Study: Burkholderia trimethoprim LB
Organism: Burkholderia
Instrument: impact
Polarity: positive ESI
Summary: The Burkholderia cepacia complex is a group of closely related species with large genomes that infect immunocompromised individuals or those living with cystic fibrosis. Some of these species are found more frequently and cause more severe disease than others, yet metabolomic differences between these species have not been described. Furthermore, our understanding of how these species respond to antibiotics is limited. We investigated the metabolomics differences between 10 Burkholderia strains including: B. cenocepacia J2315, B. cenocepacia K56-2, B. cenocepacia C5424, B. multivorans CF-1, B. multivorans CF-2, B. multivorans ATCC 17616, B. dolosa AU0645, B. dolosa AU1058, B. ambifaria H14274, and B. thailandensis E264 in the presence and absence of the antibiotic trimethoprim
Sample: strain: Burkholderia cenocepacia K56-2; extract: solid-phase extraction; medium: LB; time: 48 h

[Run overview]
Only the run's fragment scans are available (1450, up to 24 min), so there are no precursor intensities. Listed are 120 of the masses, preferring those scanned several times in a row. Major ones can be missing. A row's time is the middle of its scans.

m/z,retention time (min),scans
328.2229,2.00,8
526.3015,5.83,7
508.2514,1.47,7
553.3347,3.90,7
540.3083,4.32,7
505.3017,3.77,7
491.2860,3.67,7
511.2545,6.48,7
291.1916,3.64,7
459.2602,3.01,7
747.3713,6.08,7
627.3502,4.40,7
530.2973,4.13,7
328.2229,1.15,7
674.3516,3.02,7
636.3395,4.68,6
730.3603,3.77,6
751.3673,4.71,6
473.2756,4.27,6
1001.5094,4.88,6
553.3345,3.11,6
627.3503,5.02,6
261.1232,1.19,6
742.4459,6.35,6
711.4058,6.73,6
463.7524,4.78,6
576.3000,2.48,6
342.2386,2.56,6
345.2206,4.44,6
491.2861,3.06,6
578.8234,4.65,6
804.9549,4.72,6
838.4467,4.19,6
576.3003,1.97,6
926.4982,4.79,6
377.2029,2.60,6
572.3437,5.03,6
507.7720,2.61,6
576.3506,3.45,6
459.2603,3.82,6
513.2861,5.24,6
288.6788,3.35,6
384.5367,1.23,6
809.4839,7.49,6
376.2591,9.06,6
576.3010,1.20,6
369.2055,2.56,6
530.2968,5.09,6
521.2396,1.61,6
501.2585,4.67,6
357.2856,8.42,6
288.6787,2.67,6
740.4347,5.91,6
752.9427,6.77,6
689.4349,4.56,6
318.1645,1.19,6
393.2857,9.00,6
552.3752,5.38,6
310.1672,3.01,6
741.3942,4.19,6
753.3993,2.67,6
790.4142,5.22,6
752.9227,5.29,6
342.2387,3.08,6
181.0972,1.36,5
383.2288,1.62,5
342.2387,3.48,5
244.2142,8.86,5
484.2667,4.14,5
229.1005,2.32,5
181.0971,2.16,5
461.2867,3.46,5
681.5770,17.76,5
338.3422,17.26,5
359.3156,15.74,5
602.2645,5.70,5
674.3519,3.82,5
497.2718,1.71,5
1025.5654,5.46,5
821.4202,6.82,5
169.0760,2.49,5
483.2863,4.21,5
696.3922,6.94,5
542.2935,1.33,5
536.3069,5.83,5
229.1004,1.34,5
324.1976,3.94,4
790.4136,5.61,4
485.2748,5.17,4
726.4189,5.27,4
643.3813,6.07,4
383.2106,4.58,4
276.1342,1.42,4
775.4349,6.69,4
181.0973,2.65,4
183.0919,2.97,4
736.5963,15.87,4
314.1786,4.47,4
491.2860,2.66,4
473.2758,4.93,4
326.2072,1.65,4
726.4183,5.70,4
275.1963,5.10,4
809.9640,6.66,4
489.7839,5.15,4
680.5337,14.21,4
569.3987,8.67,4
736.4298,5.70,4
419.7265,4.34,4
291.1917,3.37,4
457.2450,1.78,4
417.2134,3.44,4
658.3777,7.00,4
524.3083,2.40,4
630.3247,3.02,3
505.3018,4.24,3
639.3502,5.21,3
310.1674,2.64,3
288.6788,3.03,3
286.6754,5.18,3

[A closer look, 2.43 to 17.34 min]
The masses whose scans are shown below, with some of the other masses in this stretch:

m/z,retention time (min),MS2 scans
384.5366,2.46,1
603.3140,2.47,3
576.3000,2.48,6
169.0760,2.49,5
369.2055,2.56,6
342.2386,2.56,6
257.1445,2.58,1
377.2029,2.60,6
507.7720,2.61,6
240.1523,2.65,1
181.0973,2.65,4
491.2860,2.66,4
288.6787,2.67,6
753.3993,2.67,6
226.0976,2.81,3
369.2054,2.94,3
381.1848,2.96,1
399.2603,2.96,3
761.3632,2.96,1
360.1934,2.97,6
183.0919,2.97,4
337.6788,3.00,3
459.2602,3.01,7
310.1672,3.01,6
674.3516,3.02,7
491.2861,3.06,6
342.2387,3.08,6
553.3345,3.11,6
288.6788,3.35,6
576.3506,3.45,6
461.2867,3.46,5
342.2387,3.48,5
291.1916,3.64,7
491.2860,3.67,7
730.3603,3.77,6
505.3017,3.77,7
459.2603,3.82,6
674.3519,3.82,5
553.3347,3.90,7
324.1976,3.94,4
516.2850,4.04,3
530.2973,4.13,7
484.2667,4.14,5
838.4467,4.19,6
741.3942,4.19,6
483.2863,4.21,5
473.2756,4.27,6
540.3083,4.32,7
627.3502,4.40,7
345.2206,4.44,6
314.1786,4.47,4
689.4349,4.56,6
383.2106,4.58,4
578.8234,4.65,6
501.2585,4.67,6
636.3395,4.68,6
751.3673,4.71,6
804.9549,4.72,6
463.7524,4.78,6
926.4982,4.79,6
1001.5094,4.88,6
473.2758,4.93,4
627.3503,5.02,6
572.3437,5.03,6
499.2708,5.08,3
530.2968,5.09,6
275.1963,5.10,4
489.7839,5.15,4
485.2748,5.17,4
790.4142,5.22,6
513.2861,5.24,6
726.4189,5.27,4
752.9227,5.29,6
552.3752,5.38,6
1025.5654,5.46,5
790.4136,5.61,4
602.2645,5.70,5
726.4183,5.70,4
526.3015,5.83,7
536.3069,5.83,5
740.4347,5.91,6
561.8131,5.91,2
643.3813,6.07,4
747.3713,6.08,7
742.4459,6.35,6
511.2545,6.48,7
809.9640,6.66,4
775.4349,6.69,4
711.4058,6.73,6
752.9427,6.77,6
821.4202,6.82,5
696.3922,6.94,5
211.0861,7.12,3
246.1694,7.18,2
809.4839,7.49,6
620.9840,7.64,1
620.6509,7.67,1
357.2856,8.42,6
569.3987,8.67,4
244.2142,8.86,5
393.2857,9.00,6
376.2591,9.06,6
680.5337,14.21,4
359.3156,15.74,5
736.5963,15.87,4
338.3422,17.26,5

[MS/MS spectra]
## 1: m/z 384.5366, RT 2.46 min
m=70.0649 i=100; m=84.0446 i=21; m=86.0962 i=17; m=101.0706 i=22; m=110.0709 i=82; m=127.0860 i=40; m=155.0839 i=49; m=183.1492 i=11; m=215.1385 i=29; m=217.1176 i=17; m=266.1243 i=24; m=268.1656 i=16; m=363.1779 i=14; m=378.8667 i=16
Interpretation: Low-mass fragments fit 110.0709 C5H8N3+, 101.0706 C4H9N2O+, 86.0962 C5H12N+, 84.0446 C4H6NO+, 70.0649 C4H8N+. No confident formula. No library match.

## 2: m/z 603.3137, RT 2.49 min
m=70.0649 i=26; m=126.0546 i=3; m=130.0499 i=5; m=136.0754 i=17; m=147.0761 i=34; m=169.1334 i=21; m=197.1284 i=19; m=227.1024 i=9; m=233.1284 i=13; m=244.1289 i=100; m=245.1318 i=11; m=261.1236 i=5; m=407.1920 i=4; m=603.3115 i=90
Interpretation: [M+H]+ of C29H42N6O8; probably CC(C)C(N)C(=O)N1CCCC1C(=O)NC(Cc1ccc(O)cc1)C(=O)N1CCCC1C(=O)NC(CCC(N)=O)C(=O)O or a near isomer. Estimated probability 0.79. Class: Polypeptides.
Assigned peaks:
  m/z 70.0649 C4H8N+
  m/z 130.0499 C5H8NO3+
  m/z 136.0754 C8H10NO+
  m/z 147.0761 C5H11N2O3+
  m/z 169.1334 C9H17N2O+
  m/z 197.1284 C10H17N2O2+
  m/z 227.1024 C10H15N2O4+
  m/z 233.1284 C13H17N2O2+
  m/z 244.1289 C10H18N3O4+
  m/z 261.1236 C14H17N2O3+
  m/z 407.1920 C19H27N4O6+
  m/z 603.3115 C29H43N6O8+ (precursor)

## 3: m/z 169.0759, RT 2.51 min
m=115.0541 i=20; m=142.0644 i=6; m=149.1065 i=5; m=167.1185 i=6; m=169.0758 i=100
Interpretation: [M+H]+ of C11H8N2; best candidate, uncertain: Norharman, c1ccc2c(c1)[nH]c1cnccc12. Estimated probability 0.55.
Possible structures for C11H8N2 [M+H]+ (probability):
  Norharman, c1ccc2c(c1)[nH]c1cnccc12: 0.55
  5-Carboline, c1ccc2c(c1)[nH]c1ccncc12: 0.04
  not listed: 0.41
Assigned peaks:
  m/z 115.0541 C9H7+ (loss of C2H2N2)
  m/z 142.0644 C10H8N+ (loss of HCN)
  m/z 169.0758 C11H9N2+ (precursor)

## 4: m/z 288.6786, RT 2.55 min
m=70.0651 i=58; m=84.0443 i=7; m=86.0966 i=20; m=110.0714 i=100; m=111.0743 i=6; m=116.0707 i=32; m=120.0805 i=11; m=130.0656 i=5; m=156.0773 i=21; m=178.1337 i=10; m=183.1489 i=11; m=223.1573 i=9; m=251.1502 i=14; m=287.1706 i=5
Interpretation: Low-mass fragments fit 86.0966 C5H12N+, 84.0443 C4H6NO+, 70.0651 C4H8N+. No confident formula. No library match.

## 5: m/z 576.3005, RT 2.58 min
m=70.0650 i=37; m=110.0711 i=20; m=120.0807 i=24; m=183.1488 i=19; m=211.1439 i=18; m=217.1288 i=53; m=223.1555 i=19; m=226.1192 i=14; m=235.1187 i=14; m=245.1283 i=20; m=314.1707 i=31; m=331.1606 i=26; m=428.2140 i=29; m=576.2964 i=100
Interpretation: Low-mass fragments fit 110.0711 C5H8N3+, 70.0650 C4H8N+. No confident formula. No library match.

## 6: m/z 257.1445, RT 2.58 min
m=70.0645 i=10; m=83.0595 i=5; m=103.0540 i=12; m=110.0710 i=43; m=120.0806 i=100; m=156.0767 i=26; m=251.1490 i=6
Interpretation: Low-mass fragments fit 110.0710 C5H8N3+. No confident formula. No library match.

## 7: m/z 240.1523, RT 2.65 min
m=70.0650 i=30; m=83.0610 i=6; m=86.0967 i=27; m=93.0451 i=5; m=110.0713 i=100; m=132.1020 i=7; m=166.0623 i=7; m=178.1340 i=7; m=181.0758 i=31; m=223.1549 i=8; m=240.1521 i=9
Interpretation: Low-mass fragments fit 110.0713 C5H8N3+, 93.0451 C5H5N2+, 86.0967 C5H12N+, 83.0610 C4H7N2+, 70.0650 C4H8N+. No confident formula. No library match.

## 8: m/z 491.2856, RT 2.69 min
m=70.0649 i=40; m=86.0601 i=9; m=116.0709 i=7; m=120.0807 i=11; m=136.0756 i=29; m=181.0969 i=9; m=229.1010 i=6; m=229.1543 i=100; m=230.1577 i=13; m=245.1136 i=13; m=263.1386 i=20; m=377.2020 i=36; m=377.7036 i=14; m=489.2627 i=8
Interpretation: Best ion formula, uncertain: C25H39N4O6+. Estimated probability 0.69.
Possible structures for C25H38N4O6 [M+H]+ (probability):
  tyrosyl-l-valyl-l-prolyl-l-leucine, CC(C)CC(NC(=O)C1CCCN1C(=O)C(NC(=O)C(N)Cc1ccc(O)cc1)C(C)C)C(=O)O: 0.09
  CCC(C)C(NC(=O)C1CCCN1C(=O)C(NC(=O)C(N)Cc1ccc(O)cc1)C(C)C)C(=O)O (in silico): 0.07
  not listed: 0.84
Assigned peaks:
  m/z 70.0649 C4H8N+
  m/z 86.0601 C4H8NO+
  m/z 116.0709 C5H10NO2+
  m/z 136.0756 C8H10NO+
  m/z 181.0969 C9H13N2O2+
  m/z 229.1010 C18H13+
  m/z 229.1543 C11H21N2O3+
  m/z 245.1136 C10H17N2O5+
  m/z 263.1386 C14H19N2O3+

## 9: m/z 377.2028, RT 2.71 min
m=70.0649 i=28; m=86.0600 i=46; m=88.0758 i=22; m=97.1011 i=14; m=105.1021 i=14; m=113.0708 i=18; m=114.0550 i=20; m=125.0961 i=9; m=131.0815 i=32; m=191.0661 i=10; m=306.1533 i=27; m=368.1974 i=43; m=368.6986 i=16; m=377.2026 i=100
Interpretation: Low-mass fragments fit 131.0815 C5H11N2O2+, 125.0961 C8H13O+, 114.0550 C5H8NO2+, 113.0708 C5H9N2O+, 105.1021 C4H13N2O+, 97.1011 C7H13+, 88.0758 C4H10NO+, 86.0600 C4H8NO+, 70.0649 C4H8N+. No confident formula. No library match.

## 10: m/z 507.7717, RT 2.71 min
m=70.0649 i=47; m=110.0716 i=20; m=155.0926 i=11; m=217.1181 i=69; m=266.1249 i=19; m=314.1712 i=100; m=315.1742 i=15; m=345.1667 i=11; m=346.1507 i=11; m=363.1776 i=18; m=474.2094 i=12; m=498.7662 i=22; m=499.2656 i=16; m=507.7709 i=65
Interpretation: Low-mass fragments fit 155.0926 C6H11N4O+, 70.0649 C4H8N+. No confident formula. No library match.

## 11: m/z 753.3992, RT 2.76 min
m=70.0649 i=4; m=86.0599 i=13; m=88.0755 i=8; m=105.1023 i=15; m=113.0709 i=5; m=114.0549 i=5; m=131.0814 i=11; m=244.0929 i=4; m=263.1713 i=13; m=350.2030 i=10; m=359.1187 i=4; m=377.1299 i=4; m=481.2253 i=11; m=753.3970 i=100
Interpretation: Low-mass fragments fit 131.0814 C5H11N2O2+, 114.0549 C5H8NO2+, 113.0709 C5H9N2O+, 105.1023 C4H13N2O+, 88.0755 C4H10NO+, 86.0599 C4H8NO+, 70.0649 C4H8N+. No confident formula. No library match.

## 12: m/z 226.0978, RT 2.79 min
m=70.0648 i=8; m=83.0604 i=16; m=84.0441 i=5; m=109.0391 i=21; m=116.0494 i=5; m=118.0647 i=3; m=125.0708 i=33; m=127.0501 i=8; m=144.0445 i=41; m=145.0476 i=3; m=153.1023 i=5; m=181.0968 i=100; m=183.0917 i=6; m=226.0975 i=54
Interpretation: The ion is C13H12N3O+. This scan alone may not settle the call.

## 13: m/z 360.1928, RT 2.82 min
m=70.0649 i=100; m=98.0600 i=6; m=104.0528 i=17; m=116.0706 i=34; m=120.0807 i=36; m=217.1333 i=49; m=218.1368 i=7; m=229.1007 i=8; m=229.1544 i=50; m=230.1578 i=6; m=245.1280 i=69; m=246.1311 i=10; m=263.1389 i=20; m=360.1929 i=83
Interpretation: C16H30N3O4S+; most likely C16H29N3O4S as [M+H]+. No structure assigned. Estimated probability 0.77.
Possible structures for C16H29N3O4S [M+H]+ (probability):
  Met-Pro-Ile, CCC(C)C(NC(=O)C1CCCN1C(=O)C(N)CCSC)C(=O)O: 0.19
  Met-Pro-Leu, CSCCC(N)C(=O)N1CCCC1C(=O)NC(CC(C)C)C(=O)O: 0.08
  Met-Ile-Pro, CCC(C)C(NC(=O)C(N)CCSC)C(=O)N1CCCC1C(=O)O: 0.07
  Met-Leu-Pro, CSCCC(N)C(=O)NC(CC(C)C)C(=O)N1CCCC1C(=O)O: 0.03
  not listed: 0.63
Assigned peaks:
  m/z 70.0649 C4H8N+
  m/z 98.0600 C5H8NO+
  m/z 104.0528 C4H10NS+
  m/z 116.0706 C5H10NO2+
  m/z 217.1333 C13H17N2O+
  m/z 229.1007 C10H17N2O2S+
  m/z 229.1544 C11H21N2O3+
  m/z 245.1280 C14H17N2O2+
  m/z 263.1389 C14H19N2O3+
  m/z 360.1929 C16H30N3O4S+ (precursor)

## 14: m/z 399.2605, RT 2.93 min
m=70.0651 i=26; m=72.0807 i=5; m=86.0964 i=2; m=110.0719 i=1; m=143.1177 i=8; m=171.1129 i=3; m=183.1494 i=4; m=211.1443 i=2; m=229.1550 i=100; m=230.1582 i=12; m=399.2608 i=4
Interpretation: [M+H]+ of C19H34N4O5; a weak lead is CCC(C)C(NC(=O)C1CCCN1C(=O)C(NC(=O)C(C)N)C(C)C)C(=O)O or something close to it. Estimated probability 0.52.
Possible structures for C19H34N4O5 [M+H]+ (probability):
  CCC(C)C(NC(=O)C1CCCN1C(=O)C(NC(=O)C(C)N)C(C)C)C(=O)O: 0.36
  CC(C)CC(NC(=O)C1CCCN1C(=O)C(NC(=O)C(C)N)C(C)C)C(=O)O (in silico): 0.03
  not listed: 0.61
Assigned peaks:
  m/z 70.0651 C4H8N+
  m/z 72.0807 C4H10N+
  m/z 143.1177 C7H15N2O+
  m/z 229.1550 C11H21N2O3+
  m/z 399.2608 C19H35N4O5+ (precursor)

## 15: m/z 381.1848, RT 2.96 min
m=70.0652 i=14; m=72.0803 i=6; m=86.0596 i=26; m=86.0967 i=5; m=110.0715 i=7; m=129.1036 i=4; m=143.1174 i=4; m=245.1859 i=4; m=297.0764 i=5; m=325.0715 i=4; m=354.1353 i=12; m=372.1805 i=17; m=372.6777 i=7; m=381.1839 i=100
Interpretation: Low-mass fragments fit 86.0967 C5H12N+, 86.0596 C4H8NO+, 72.0803 C4H10N+, 70.0652 C4H8N+. No confident formula. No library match.

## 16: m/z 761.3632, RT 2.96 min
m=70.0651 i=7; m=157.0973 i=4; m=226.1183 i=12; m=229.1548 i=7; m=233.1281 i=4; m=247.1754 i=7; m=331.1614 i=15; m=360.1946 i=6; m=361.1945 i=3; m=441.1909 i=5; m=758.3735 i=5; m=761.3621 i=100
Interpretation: Low-mass fragments fit 157.0973 C7H13N2O2+, 70.0651 C4H8N+. No confident formula. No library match.

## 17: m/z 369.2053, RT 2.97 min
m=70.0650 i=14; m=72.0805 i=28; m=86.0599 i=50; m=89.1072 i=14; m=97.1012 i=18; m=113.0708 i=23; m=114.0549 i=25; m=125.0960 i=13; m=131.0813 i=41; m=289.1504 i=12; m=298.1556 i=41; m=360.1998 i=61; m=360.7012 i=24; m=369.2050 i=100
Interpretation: Low-mass fragments fit 131.0813 C5H11N2O2+, 125.0960 C8H13O+, 114.0549 C5H8NO2+, 113.0708 C5H9N2O+, 97.1012 C7H13+, 89.1072 C4H13N2+, 86.0599 C4H8NO+, 72.0805 C4H10N+, 70.0650 C4H8N+. No confident formula. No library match.

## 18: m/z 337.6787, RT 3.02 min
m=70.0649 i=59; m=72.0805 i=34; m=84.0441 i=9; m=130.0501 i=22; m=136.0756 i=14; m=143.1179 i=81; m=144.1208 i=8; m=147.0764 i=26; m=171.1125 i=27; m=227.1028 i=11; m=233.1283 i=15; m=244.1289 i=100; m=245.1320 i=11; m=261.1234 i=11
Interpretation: Low-mass fragments fit 136.0756 C8H10NO+, 130.0501 C5H8NO3+, 84.0441 C4H6NO+, 72.0805 C4H10N+, 70.0649 C4H8N+. No confident formula. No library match.

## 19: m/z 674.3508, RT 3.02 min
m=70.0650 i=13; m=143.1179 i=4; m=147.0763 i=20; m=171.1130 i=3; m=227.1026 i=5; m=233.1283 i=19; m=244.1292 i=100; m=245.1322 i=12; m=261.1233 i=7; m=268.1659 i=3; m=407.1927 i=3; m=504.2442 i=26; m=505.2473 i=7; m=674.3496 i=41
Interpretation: [M+H]+ of C32H47N7O9; a weak lead is CC(N)C(=O)NC(C(=O)N1CCCC1C(=O)NC(Cc1ccc(O)cc1)C(=O)N1CCCC1C(=O)NC(CCC(N)=O)C(=O)O)C(C)C or something close to it. Estimated probability 0.51.
Possible structures for C32H47N7O9 [M+H]+ (probability):
  CC(N)C(=O)NC(C(=O)N1CCCC1C(=O)NC(Cc1ccc(O)cc1)C(=O)N1CCCC1C(=O)NC(CCC(N)=O)C(=O)O)C(C)C: 0.35
  not listed: 0.65
Assigned peaks:
  m/z 70.0650 C4H8N+
  m/z 147.0763 C5H11N2O3+
  m/z 227.1026 C10H15N2O4+
  m/z 233.1283 C13H17N2O2+
  m/z 244.1292 C10H18N3O4+
  m/z 261.1233 C14H17N2O3+
  m/z 504.2442 C24H34N5O7+
  m/z 674.3496 C32H48N7O9+ (precursor)

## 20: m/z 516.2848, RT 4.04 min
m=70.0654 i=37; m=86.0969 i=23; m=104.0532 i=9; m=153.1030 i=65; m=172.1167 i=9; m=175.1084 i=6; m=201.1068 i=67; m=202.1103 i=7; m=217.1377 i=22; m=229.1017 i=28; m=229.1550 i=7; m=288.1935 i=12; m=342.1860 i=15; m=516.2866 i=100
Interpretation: C23H42N5O6S+; most likely C23H41N5O6S as [M+H]+. No structure assigned. Estimated probability 0.99. Class: Polypeptides.
Possible structures for C23H41N5O6S [M+H]+ (probability):
  CSCCC(NC(=O)C1CCCN1)C(=O)NC(CC(C)C)C(=O)NCC(=O)NC(C(=O)O)C(C)C (in silico): 0.13
  CCC(C)C(NC(=O)C(CCSC)NC(=O)C1CCCN1)C(=O)NCC(=O)NC(C(=O)O)C(C)C (in silico): 0.03
  not listed: 0.84
Assigned peaks:
  m/z 70.0654 C4H8N+
  m/z 86.0969 C5H12N+
  m/z 104.0532 C4H10NS+
  m/z 153.1030 C8H13N2O+
  m/z 175.1084 C7H15N2O3+
  m/z 217.1377 C10H21N2OS+
  m/z 229.1550 C11H21N2O3+
  m/z 516.2866 C23H42N5O6S+ (precursor)

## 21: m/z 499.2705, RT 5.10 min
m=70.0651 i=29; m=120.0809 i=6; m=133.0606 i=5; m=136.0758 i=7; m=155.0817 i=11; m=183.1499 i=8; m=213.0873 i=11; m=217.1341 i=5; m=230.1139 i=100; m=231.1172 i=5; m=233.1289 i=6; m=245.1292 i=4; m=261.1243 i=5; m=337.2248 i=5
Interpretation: Low-mass fragments fit 155.0817 C7H11N2O2+, 136.0758 C8H10NO+, 70.0651 C4H8N+. No confident formula. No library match.

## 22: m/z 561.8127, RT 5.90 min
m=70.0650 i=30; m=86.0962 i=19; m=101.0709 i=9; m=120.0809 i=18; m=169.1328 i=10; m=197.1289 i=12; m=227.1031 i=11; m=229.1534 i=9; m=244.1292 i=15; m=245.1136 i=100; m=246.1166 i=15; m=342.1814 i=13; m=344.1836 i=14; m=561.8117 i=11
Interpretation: Low-mass fragments fit 101.0709 C4H9N2O+, 86.0962 C5H12N+, 70.0650 C4H8N+. No confident formula. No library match.

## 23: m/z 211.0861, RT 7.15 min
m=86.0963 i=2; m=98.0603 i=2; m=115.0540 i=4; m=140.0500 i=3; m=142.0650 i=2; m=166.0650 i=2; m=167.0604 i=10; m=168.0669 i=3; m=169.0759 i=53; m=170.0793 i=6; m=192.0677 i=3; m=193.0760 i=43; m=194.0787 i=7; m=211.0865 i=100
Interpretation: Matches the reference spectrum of 1-acetyl beta carboline. Formula C13H10N2O, ion [M+H]+, structure CC(=O)c1nccc2c1[nH]c1ccccc12. Belongs to Alkaloids and derivatives > Harmala alkaloids.
Assigned peaks:
  m/z 166.0650 C12H8N+ (loss of CH3NO)
  m/z 167.0604 C11H7N2+ (loss of C2H4O)
  m/z 169.0759 C11H9N2+ (loss of C2H2O)
  m/z 193.0760 C13H9N2+ (loss of H2O)
  m/z 211.0865 C13H11N2O+ (precursor)

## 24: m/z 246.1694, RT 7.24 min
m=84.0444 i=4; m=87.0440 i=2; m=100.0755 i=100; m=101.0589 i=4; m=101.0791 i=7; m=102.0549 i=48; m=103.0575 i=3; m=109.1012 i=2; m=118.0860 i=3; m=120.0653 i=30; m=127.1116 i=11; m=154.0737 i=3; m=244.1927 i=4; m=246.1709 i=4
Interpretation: The ion is C12H24NO4+. Estimated probability 1.00.
Assigned peaks:
  m/z 84.0444 C4H6NO+
  m/z 100.0755 C5H10NO+
  m/z 102.0549 C4H8NO2+
  m/z 127.1116 C8H15O+
  m/z 246.1709 C12H24NO4+ (precursor)

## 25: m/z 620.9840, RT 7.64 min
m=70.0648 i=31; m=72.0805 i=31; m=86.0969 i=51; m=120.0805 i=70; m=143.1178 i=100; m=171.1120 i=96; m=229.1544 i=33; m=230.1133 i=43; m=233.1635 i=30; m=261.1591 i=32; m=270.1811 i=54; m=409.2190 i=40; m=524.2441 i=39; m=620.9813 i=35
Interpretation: Low-mass fragments fit 143.1178 C7H15N2O+, 86.0969 C5H12N+, 72.0805 C4H10N+, 70.0648 C4H8N+. No confident formula. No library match.

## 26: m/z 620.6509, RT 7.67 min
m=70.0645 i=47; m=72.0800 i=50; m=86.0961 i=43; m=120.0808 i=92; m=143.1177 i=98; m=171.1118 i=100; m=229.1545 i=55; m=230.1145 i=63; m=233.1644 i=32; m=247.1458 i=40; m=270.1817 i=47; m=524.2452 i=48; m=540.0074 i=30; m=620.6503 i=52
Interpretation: Low-mass fragments fit 143.1177 C7H15N2O+, 86.0961 C5H12N+, 70.0645 C4H8N+. No confident formula. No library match.

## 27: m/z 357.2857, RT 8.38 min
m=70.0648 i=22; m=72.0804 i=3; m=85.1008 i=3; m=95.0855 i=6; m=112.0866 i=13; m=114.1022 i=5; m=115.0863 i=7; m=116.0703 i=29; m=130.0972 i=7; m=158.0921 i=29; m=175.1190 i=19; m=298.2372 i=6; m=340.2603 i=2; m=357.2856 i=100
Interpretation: [M+H]+ of Arg-C12:0 (C18H36N4O3); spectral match. CCCCCCCCCCCC(=O)NC(CCCN=C(N)N)C(=O)O Chain, branch and double-bond positions are not determined.
Assigned peaks:
  m/z 70.0648 C4H8N+
  m/z 72.0804 C4H10N+
  m/z 85.1008 C6H13+
  m/z 95.0855 C7H11+
  m/z 112.0866 C5H10N3+
  m/z 114.1022 C5H12N3+
  m/z 115.0863 C5H11N2O+
  m/z 116.0703 C5H10NO2+
  m/z 130.0972 C5H12N3O+
  m/z 158.0921 C6H12N3O2+
  m/z 175.1190 C6H15N4O2+
  m/z 298.2372 C17H32NO3+ (loss of CH5N3)
  m/z 340.2603 C18H34N3O3+ (loss of NH3)
  m/z 357.2856 C18H37N4O3+ (precursor)

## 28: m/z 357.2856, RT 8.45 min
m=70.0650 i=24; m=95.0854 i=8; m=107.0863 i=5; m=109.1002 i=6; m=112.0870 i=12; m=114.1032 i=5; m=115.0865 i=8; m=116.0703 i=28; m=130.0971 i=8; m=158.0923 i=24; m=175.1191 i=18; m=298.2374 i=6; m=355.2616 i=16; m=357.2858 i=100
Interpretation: Level 3: C18H36N4O3 | [M+H]+ | Arg-C12:0 or isomer | CCCCCCCCCCCC(=O)NC(CCCN=C(N)N)C(=O)O Branching and double-bond position are not determined by this spectrum.
Assigned peaks:
  m/z 70.0650 C4H8N+
  m/z 95.0854 C7H11+
  m/z 109.1002 C8H13+
  m/z 112.0870 C5H10N3+
  m/z 114.1032 C5H12N3+
  m/z 115.0865 C5H11N2O+
  m/z 116.0703 C5H10NO2+
  m/z 130.0971 C5H12N3O+
  m/z 158.0923 C6H12N3O2+
  m/z 175.1191 C6H15N4O2+
  m/z 298.2374 C17H32NO3+ (loss of CH5N3)
  m/z 357.2858 C18H37N4O3+ (precursor)

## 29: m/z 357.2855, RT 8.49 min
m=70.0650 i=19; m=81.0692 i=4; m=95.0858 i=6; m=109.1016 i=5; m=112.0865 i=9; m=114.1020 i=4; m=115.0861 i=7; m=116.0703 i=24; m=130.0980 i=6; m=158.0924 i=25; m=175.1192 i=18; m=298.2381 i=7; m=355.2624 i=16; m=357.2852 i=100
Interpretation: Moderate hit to Arg-C12:0, CCCCCCCCCCCC(=O)NC(CCCN=C(N)N)C(=O)O; C18H36N4O3 as [M+H]+. The formula is firmer than the structure. The spectrum does not place double bonds or branches.
Assigned peaks:
  m/z 70.0650 C4H8N+
  m/z 81.0692 C6H9+
  m/z 95.0858 C7H11+
  m/z 109.1016 C8H13+
  m/z 112.0865 C5H10N3+
  m/z 114.1020 C5H12N3+
  m/z 115.0861 C5H11N2O+
  m/z 116.0703 C5H10NO2+
  m/z 130.0980 C5H12N3O+
  m/z 158.0924 C6H12N3O2+
  m/z 175.1192 C6H15N4O2+
  m/z 298.2381 C17H32NO3+ (loss of CH5N3)
  m/z 357.2852 C18H37N4O3+ (precursor)

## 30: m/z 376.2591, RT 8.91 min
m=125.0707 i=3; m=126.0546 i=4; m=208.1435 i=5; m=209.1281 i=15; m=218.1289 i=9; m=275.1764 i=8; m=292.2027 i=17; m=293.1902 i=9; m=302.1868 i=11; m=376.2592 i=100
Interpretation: The ion is C21H34N3O3+. Estimated probability 0.94.
Assigned peaks:
  m/z 125.0707 C6H9N2O+
  m/z 126.0546 C6H8NO2+
  m/z 208.1435 C11H18N3O+
  m/z 209.1281 C11H17N2O2+
  m/z 218.1289 C12H16N3O+
  m/z 275.1764 C16H23N2O2+
  m/z 292.2027 C16H26N3O2+ (loss of C5H8O)
  m/z 302.1868 C17H24N3O2+ (loss of C4H10O)
  m/z 376.2592 C21H34N3O3+ (precursor)

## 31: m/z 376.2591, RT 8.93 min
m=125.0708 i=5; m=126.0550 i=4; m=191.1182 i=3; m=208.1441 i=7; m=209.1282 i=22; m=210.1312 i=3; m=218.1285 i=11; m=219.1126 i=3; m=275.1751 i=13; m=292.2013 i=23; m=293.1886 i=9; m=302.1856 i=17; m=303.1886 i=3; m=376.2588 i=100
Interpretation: The ion is C21H34N3O3+. Estimated probability 0.94. Class: Benzene and substituted derivatives.
Assigned peaks:
  m/z 125.0708 C6H9N2O+
  m/z 126.0550 C6H8NO2+
  m/z 191.1182 C11H15N2O+
  m/z 208.1441 C11H18N3O+
  m/z 209.1282 C11H17N2O2+
  m/z 218.1285 C12H16N3O+
  m/z 219.1126 C12H15N2O2+
  m/z 275.1751 C16H23N2O2+
  m/z 292.2013 C16H26N3O2+ (loss of C5H8O)
  m/z 293.1886 C19H23N3+•
  m/z 302.1856 C17H24N3O2+ (loss of C4H10O)
  m/z 376.2588 C21H34N3O3+ (precursor)

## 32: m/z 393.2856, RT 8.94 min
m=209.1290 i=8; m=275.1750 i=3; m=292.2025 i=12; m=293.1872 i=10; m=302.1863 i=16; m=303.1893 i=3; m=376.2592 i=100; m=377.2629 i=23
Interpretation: C21H37N4O3+; most likely C21H33N3O3 as [M+NH4]+. No structure assigned. Estimated probability 0.90. Class: Benzene and substituted derivatives.
Possible structures for C21H33N3O3 [M+NH4]+ (probability):
  CC(C)(C)C(=O)Nc1cc(NC(=O)C(C)(C)C)cc(NC(=O)C(C)(C)C)c1: 0.52
  N-[3,5-bis(2-methylbutanoylamino)phenyl]-2-methylbutanamide, CCC(C)C(=O)Nc1cc(NC(=O)C(C)CC)cc(NC(=O)C(C)CC)c1: 0.05
  not listed: 0.43
Assigned peaks:
  m/z 209.1290 C11H17N2O2+
  m/z 292.2025 C16H26N3O2+
  m/z 302.1863 C19H26O3+•
  m/z 376.2592 C21H34N3O3+ (loss of NH3)

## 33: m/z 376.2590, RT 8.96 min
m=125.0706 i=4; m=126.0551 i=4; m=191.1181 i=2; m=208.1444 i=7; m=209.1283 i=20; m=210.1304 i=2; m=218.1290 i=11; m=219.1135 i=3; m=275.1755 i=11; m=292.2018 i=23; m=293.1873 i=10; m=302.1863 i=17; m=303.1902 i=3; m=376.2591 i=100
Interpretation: Comes out with scan 32, and the two masses fit one molecule, C21H33N3O3, as [M+NH4]+ there and [M+H]+ here. So this ion is probably C21H34N3O3+.
Assigned peaks:
  m/z 125.0706 C6H9N2O+
  m/z 126.0551 C6H8NO2+
  m/z 191.1181 C11H15N2O+
  m/z 208.1444 C11H18N3O+
  m/z 209.1283 C11H17N2O2+
  m/z 218.1290 C12H16N3O+
  m/z 219.1135 C12H15N2O2+
  m/z 275.1755 C16H23N2O2+
  m/z 292.2018 C16H26N3O2+ (loss of C5H8O)
  m/z 293.1873 C19H23N3+•
  m/z 302.1863 C17H24N3O2+ (loss of C4H10O)
  m/z 376.2591 C21H34N3O3+ (precursor)

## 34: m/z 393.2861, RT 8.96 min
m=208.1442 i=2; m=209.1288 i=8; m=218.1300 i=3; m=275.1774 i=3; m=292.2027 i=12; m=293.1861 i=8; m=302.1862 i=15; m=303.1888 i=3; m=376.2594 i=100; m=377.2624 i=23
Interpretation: C21H37N4O3+; most likely C21H33N3O3 as [M+NH4]+. No structure assigned. Estimated probability 0.90. Class: Benzene and substituted derivatives.
Possible structures for C21H33N3O3 [M+NH4]+ (probability):
  CC(C)(C)C(=O)Nc1cc(NC(=O)C(C)(C)C)cc(NC(=O)C(C)(C)C)c1: 0.52
  N-[3,5-bis(2-methylbutanoylamino)phenyl]-2-methylbutanamide, CCC(C)C(=O)Nc1cc(NC(=O)C(C)CC)cc(NC(=O)C(C)CC)c1: 0.05
  not listed: 0.43
Assigned peaks:
  m/z 209.1288 C11H17N2O2+
  m/z 292.2027 C16H26N3O2+
  m/z 293.1861 C16H25N2O3+
  m/z 376.2594 C21H34N3O3+ (loss of NH3)

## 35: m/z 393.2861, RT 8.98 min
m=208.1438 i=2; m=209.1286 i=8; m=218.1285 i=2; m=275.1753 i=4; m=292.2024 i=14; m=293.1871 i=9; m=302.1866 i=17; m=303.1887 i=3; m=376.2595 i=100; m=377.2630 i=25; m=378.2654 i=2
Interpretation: The ion is C21H37N4O3+. Estimated probability 0.97. Class: Benzene and substituted derivatives.
Assigned peaks:
  m/z 209.1286 C11H17N2O2+
  m/z 275.1753 C16H23N2O2+
  m/z 292.2024 C16H26N3O2+
  m/z 293.1871 C16H25N2O3+
  m/z 302.1866 C19H26O3+•
  m/z 376.2595 C21H34N3O3+ (loss of NH3)

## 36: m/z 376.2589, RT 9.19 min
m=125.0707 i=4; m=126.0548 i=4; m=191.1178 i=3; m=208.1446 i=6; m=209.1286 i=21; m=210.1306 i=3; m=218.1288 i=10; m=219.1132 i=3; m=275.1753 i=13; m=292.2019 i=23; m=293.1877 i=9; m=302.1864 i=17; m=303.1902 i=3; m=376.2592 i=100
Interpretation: This mass peaks at the same time as that of scan 32, and together they fit one molecule, C21H33N3O3, as [M+NH4]+ there and [M+H]+ here. The ion is then C21H34N3O3+.
Assigned peaks:
  m/z 125.0707 C6H9N2O+
  m/z 126.0548 C6H8NO2+
  m/z 191.1178 C11H15N2O+
  m/z 208.1446 C11H18N3O+
  m/z 209.1286 C11H17N2O2+
  m/z 218.1288 C12H16N3O+
  m/z 219.1132 C12H15N2O2+
  m/z 275.1753 C16H23N2O2+
  m/z 292.2019 C16H26N3O2+ (loss of C5H8O)
  m/z 293.1877 C19H23N3+•
  m/z 302.1864 C17H24N3O2+ (loss of C4H10O)
  m/z 376.2592 C21H34N3O3+ (precursor)

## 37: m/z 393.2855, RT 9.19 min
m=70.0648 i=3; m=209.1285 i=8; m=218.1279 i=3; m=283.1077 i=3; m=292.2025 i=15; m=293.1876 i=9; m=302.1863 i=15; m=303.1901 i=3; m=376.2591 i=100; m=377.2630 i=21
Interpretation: C21H37N4O3+; most likely C21H33N3O3 as [M+NH4]+. No structure assigned. Estimated probability 0.90.
Possible structures for C21H33N3O3 [M+NH4]+ (probability):
  CC(C)(C)C(=O)Nc1cc(NC(=O)C(C)(C)C)cc(NC(=O)C(C)(C)C)c1: 0.52
  N-[3,5-bis(2-methylbutanoylamino)phenyl]-2-methylbutanamide, CCC(C)C(=O)Nc1cc(NC(=O)C(C)CC)cc(NC(=O)C(C)CC)c1: 0.05
  not listed: 0.43
Assigned peaks:
  m/z 209.1285 C11H17N2O2+
  m/z 292.2025 C16H26N3O2+
  m/z 302.1863 C19H26O3+•
  m/z 376.2591 C21H34N3O3+ (loss of NH3)

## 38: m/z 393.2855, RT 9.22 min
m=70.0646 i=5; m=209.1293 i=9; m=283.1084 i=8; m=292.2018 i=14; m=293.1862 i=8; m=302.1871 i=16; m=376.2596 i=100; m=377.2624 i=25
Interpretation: C21H37N4O3+; most likely C21H33N3O3 as [M+NH4]+. No structure assigned. Estimated probability 0.90. Class: Benzene and substituted derivatives.
Possible structures for C21H33N3O3 [M+NH4]+ (probability):
  CC(C)(C)C(=O)Nc1cc(NC(=O)C(C)(C)C)cc(NC(=O)C(C)(C)C)c1: 0.51
  N-[3,5-bis(2-methylbutanoylamino)phenyl]-2-methylbutanamide, CCC(C)C(=O)Nc1cc(NC(=O)C(C)CC)cc(NC(=O)C(C)CC)c1: 0.05
  not listed: 0.44
Assigned peaks:
  m/z 70.0646 C4H8N+
  m/z 209.1293 C11H17N2O2+
  m/z 292.2018 C16H26N3O2+
  m/z 293.1862 C16H25N2O3+
  m/z 302.1871 C19H26O3+•
  m/z 376.2596 C21H34N3O3+ (loss of NH3)

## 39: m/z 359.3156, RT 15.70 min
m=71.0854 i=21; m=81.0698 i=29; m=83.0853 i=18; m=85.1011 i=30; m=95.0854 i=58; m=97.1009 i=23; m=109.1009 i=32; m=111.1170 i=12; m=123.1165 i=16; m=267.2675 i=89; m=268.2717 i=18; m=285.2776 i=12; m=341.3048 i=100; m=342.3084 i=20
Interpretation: [M+H]+ of C21H42O4. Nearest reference: MG 18:0; the fit is partial. (monoacylglycerol).
Assigned peaks:
  m/z 71.0854 C5H11+
  m/z 81.0698 C6H9+
  m/z 83.0853 C6H11+
  m/z 85.1011 C6H13+
  m/z 95.0854 C7H11+
  m/z 97.1009 C7H13+
  m/z 109.1009 C8H13+
  m/z 111.1170 C8H15+
  m/z 123.1165 C9H15+
  m/z 267.2675 C18H35O+ (loss of C3H8O3)
  m/z 285.2776 C18H37O2+ (loss of C3H6O2)
  m/z 341.3048 C21H41O3+ (loss of H2O)

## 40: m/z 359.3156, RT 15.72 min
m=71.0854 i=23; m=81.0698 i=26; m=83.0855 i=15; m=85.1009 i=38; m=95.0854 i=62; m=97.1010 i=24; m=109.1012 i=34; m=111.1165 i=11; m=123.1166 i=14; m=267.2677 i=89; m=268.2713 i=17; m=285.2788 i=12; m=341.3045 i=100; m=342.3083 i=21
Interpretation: [M+H]+ of C21H42O4. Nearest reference: MG 18:0; the fit is partial.
Assigned peaks:
  m/z 71.0854 C5H11+
  m/z 81.0698 C6H9+
  m/z 83.0855 C6H11+
  m/z 85.1009 C6H13+
  m/z 95.0854 C7H11+
  m/z 97.1010 C7H13+
  m/z 109.1012 C8H13+
  m/z 111.1165 C8H15+
  m/z 123.1166 C9H15+
  m/z 267.2677 C18H35O+ (loss of C3H8O3)
  m/z 285.2788 C18H37O2+ (loss of C3H6O2)
  m/z 341.3045 C21H41O3+ (loss of H2O)

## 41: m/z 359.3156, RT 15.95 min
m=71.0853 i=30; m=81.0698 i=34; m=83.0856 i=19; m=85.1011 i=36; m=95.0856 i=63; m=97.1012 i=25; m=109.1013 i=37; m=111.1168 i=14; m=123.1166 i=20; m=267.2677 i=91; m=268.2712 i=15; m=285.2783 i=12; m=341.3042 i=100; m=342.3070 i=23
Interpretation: [M+H]+ of C21H42O4. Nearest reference: MG 18:0; the fit is partial.
Assigned peaks:
  m/z 71.0853 C5H11+
  m/z 81.0698 C6H9+
  m/z 83.0856 C6H11+
  m/z 85.1011 C6H13+
  m/z 95.0856 C7H11+
  m/z 97.1012 C7H13+
  m/z 109.1013 C8H13+
  m/z 111.1168 C8H15+
  m/z 123.1166 C9H15+
  m/z 267.2677 C18H35O+ (loss of C3H8O3)
  m/z 285.2783 C18H37O2+ (loss of C3H6O2)
  m/z 341.3042 C21H41O3+ (loss of H2O)

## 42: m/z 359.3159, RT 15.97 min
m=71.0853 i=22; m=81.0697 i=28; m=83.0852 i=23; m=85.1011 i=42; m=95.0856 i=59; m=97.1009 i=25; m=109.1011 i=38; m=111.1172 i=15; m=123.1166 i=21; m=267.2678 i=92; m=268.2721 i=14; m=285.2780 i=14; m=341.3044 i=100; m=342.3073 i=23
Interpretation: Level 3: C21H42O4 | [M+H]+ | MG 18:0 or isomer. Compound class: monoacylglycerol.
Assigned peaks:
  m/z 71.0853 C5H11+
  m/z 81.0697 C6H9+
  m/z 83.0852 C6H11+
  m/z 85.1011 C6H13+
  m/z 95.0856 C7H11+
  m/z 97.1009 C7H13+
  m/z 109.1011 C8H13+
  m/z 111.1172 C8H15+
  m/z 123.1166 C9H15+
  m/z 267.2678 C18H35O+ (loss of C3H8O3)
  m/z 285.2780 C18H37O2+ (loss of C3H6O2)
  m/z 341.3044 C21H41O3+ (loss of H2O)

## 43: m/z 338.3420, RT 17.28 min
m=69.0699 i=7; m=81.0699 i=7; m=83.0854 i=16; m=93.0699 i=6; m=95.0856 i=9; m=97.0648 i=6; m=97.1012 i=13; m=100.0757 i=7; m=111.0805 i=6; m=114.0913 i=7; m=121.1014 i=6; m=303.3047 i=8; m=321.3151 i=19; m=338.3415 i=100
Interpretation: The ion is C22H44NO+. Estimated probability 1.00. Class: Fatty Acyls. Possibly formed in the source.
Assigned peaks:
  m/z 69.0699 C5H9+
  m/z 81.0699 C6H9+
  m/z 83.0854 C6H11+
  m/z 93.0699 C7H9+
  m/z 95.0856 C7H11+
  m/z 97.0648 C6H9O+
  m/z 97.1012 C7H13+
  m/z 100.0757 C5H10NO+
  m/z 111.0805 C7H11O+
  m/z 114.0913 C6H12NO+
  m/z 121.1014 C9H13+
  m/z 303.3047 C22H39+ (loss of H2O + NH3)
  m/z 321.3151 C22H41O+ (loss of NH3)
  m/z 338.3415 C22H44NO+ (precursor)

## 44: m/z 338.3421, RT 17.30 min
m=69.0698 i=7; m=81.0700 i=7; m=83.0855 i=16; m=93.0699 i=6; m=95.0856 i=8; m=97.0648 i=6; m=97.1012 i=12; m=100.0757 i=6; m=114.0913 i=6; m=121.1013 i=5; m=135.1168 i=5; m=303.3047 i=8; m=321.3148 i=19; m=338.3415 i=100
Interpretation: The ion is C22H44NO+. Possibly formed in the source. Estimated probability 1.00.
Assigned peaks:
  m/z 69.0698 C5H9+
  m/z 81.0700 C6H9+
  m/z 83.0855 C6H11+
  m/z 93.0699 C7H9+
  m/z 95.0856 C7H11+
  m/z 97.0648 C6H9O+
  m/z 97.1012 C7H13+
  m/z 100.0757 C5H10NO+
  m/z 114.0913 C6H12NO+
  m/z 121.1013 C9H13+
  m/z 135.1168 C10H15+
  m/z 303.3047 C22H39+ (loss of H2O + NH3)
  m/z 321.3148 C22H41O+ (loss of NH3)
  m/z 338.3415 C22H44NO+ (precursor)

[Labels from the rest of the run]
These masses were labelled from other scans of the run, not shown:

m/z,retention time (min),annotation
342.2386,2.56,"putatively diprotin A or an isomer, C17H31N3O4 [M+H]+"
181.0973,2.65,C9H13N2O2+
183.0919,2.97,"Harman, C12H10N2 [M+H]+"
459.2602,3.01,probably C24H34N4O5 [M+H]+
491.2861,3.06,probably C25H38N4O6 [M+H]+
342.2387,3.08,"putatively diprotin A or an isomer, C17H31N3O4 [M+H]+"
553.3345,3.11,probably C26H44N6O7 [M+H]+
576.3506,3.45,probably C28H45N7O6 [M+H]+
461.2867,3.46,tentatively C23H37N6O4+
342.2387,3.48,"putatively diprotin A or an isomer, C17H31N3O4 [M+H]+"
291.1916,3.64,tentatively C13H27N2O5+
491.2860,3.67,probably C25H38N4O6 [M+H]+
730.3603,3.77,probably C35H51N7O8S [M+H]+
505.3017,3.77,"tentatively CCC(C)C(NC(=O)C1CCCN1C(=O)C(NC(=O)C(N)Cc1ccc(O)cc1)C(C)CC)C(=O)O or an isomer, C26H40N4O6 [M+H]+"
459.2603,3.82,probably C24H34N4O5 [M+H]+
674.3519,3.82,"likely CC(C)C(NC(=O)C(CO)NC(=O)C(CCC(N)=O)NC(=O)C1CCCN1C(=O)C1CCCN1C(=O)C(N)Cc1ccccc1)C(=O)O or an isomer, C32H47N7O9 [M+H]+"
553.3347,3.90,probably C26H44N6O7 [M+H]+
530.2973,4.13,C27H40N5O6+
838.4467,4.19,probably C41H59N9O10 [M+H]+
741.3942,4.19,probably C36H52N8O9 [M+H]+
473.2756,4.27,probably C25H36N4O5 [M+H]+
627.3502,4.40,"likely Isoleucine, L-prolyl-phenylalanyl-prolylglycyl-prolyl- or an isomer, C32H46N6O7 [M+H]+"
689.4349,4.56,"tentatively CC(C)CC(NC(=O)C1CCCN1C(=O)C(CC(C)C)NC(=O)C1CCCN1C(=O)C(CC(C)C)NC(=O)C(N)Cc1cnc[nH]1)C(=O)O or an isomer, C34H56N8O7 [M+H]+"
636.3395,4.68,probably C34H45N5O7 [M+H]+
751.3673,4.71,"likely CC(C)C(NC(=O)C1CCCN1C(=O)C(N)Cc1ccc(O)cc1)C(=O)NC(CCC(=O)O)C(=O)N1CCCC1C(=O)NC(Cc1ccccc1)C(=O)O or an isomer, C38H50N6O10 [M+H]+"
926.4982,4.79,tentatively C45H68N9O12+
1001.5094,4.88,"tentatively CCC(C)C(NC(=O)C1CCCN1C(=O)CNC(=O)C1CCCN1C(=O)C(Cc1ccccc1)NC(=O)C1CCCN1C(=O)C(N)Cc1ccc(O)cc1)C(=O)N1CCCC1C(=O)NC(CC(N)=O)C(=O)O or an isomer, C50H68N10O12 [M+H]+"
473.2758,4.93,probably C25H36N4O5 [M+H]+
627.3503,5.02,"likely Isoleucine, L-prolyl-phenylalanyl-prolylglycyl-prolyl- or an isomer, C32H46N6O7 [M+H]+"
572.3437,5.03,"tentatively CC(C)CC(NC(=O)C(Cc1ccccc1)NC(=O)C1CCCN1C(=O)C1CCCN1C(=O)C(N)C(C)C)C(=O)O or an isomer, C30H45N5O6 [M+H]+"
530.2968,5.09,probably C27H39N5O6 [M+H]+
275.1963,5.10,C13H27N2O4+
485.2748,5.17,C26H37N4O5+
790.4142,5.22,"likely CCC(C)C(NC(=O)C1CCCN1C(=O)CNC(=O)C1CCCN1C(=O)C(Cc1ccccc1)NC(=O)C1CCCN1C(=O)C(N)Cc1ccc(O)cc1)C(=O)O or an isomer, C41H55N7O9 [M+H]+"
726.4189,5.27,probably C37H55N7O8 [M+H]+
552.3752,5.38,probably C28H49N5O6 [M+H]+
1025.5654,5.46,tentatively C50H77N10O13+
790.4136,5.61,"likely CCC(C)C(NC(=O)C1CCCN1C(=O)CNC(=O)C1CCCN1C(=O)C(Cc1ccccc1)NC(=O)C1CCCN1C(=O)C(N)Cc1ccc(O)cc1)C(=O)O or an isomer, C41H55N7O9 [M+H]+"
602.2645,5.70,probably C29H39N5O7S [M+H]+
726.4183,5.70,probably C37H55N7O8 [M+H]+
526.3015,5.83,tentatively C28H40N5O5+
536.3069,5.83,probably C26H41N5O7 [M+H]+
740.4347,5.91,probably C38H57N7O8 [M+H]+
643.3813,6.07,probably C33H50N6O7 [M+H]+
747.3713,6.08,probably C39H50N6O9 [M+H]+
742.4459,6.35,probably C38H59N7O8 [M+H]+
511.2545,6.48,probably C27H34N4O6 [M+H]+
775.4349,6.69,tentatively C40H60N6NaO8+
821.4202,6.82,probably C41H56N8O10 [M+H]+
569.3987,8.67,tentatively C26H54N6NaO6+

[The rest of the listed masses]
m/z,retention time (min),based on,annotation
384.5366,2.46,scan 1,not assigned
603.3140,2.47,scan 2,"likely CC(C)C(N)C(=O)N1CCCC1C(=O)NC(Cc1ccc(O)cc1)C(=O)N1CCCC1C(=O)NC(CCC(N)=O)C(=O)O or an isomer, C29H42N6O8 [M+H]+"
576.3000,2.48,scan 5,not assigned
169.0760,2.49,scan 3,"tentatively Norharman, C11H8N2 [M+H]+"
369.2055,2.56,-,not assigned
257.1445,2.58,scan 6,not assigned
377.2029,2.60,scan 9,not assigned
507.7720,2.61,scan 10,not assigned
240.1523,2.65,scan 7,not assigned
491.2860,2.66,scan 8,tentatively C25H39N4O6+
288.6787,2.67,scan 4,not assigned
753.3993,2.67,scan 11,not assigned
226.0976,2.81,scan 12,probably C13H12N3O+
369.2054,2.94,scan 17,not assigned
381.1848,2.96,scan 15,not assigned
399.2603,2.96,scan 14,"tentatively CCC(C)C(NC(=O)C1CCCN1C(=O)C(NC(=O)C(C)N)C(C)C)C(=O)O or an isomer, C19H34N4O5 [M+H]+"
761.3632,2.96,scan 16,not assigned
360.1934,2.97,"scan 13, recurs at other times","probably C16H29N3O4S [M+H]+ (perhaps background, or a peak's tail)"
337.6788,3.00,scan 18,not assigned
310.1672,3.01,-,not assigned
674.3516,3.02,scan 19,"tentatively CC(N)C(=O)NC(C(=O)N1CCCC1C(=O)NC(Cc1ccc(O)cc1)C(=O)N1CCCC1C(=O)NC(CCC(N)=O)C(=O)O)C(C)C or an isomer, C32H47N7O9 [M+H]+"
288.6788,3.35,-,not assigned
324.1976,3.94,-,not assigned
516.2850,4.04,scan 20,probably C23H41N5O6S [M+H]+
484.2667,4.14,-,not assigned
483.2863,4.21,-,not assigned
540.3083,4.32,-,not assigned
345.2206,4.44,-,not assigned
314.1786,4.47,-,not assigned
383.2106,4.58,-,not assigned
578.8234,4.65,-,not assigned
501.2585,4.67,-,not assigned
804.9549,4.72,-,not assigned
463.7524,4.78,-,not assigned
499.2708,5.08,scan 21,not assigned
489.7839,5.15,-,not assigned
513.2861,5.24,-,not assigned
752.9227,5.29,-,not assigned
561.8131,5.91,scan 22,not assigned
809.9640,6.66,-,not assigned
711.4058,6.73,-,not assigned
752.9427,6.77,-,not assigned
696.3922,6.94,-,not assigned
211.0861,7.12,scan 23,"putatively 1-acetyl beta carboline, C13H10N2O [M+H]+"
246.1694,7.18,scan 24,C12H24NO4+
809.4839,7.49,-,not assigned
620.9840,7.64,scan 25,not assigned
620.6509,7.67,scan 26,not assigned
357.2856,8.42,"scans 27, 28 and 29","putatively Arg-C12:0 or an isomer, C18H36N4O3 [M+H]+"
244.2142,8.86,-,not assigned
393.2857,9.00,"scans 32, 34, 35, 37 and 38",probably C21H33N3O3 [M+NH4]+
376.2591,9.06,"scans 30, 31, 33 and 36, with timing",probably [M+H]+ of the molecule that gives 393.2857 (C21H33N3O3)
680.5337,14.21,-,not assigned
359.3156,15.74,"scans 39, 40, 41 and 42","tentatively MG 18:0 or an isomer, C21H42O4 [M+H]+"
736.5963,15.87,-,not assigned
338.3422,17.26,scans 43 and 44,C22H44NO+

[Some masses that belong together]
- At 9.00 min, 2 masses probably come from one molecule, C21H33N3O3: 393.2857 [M+NH4]+ and 376.2591 [M+H]+.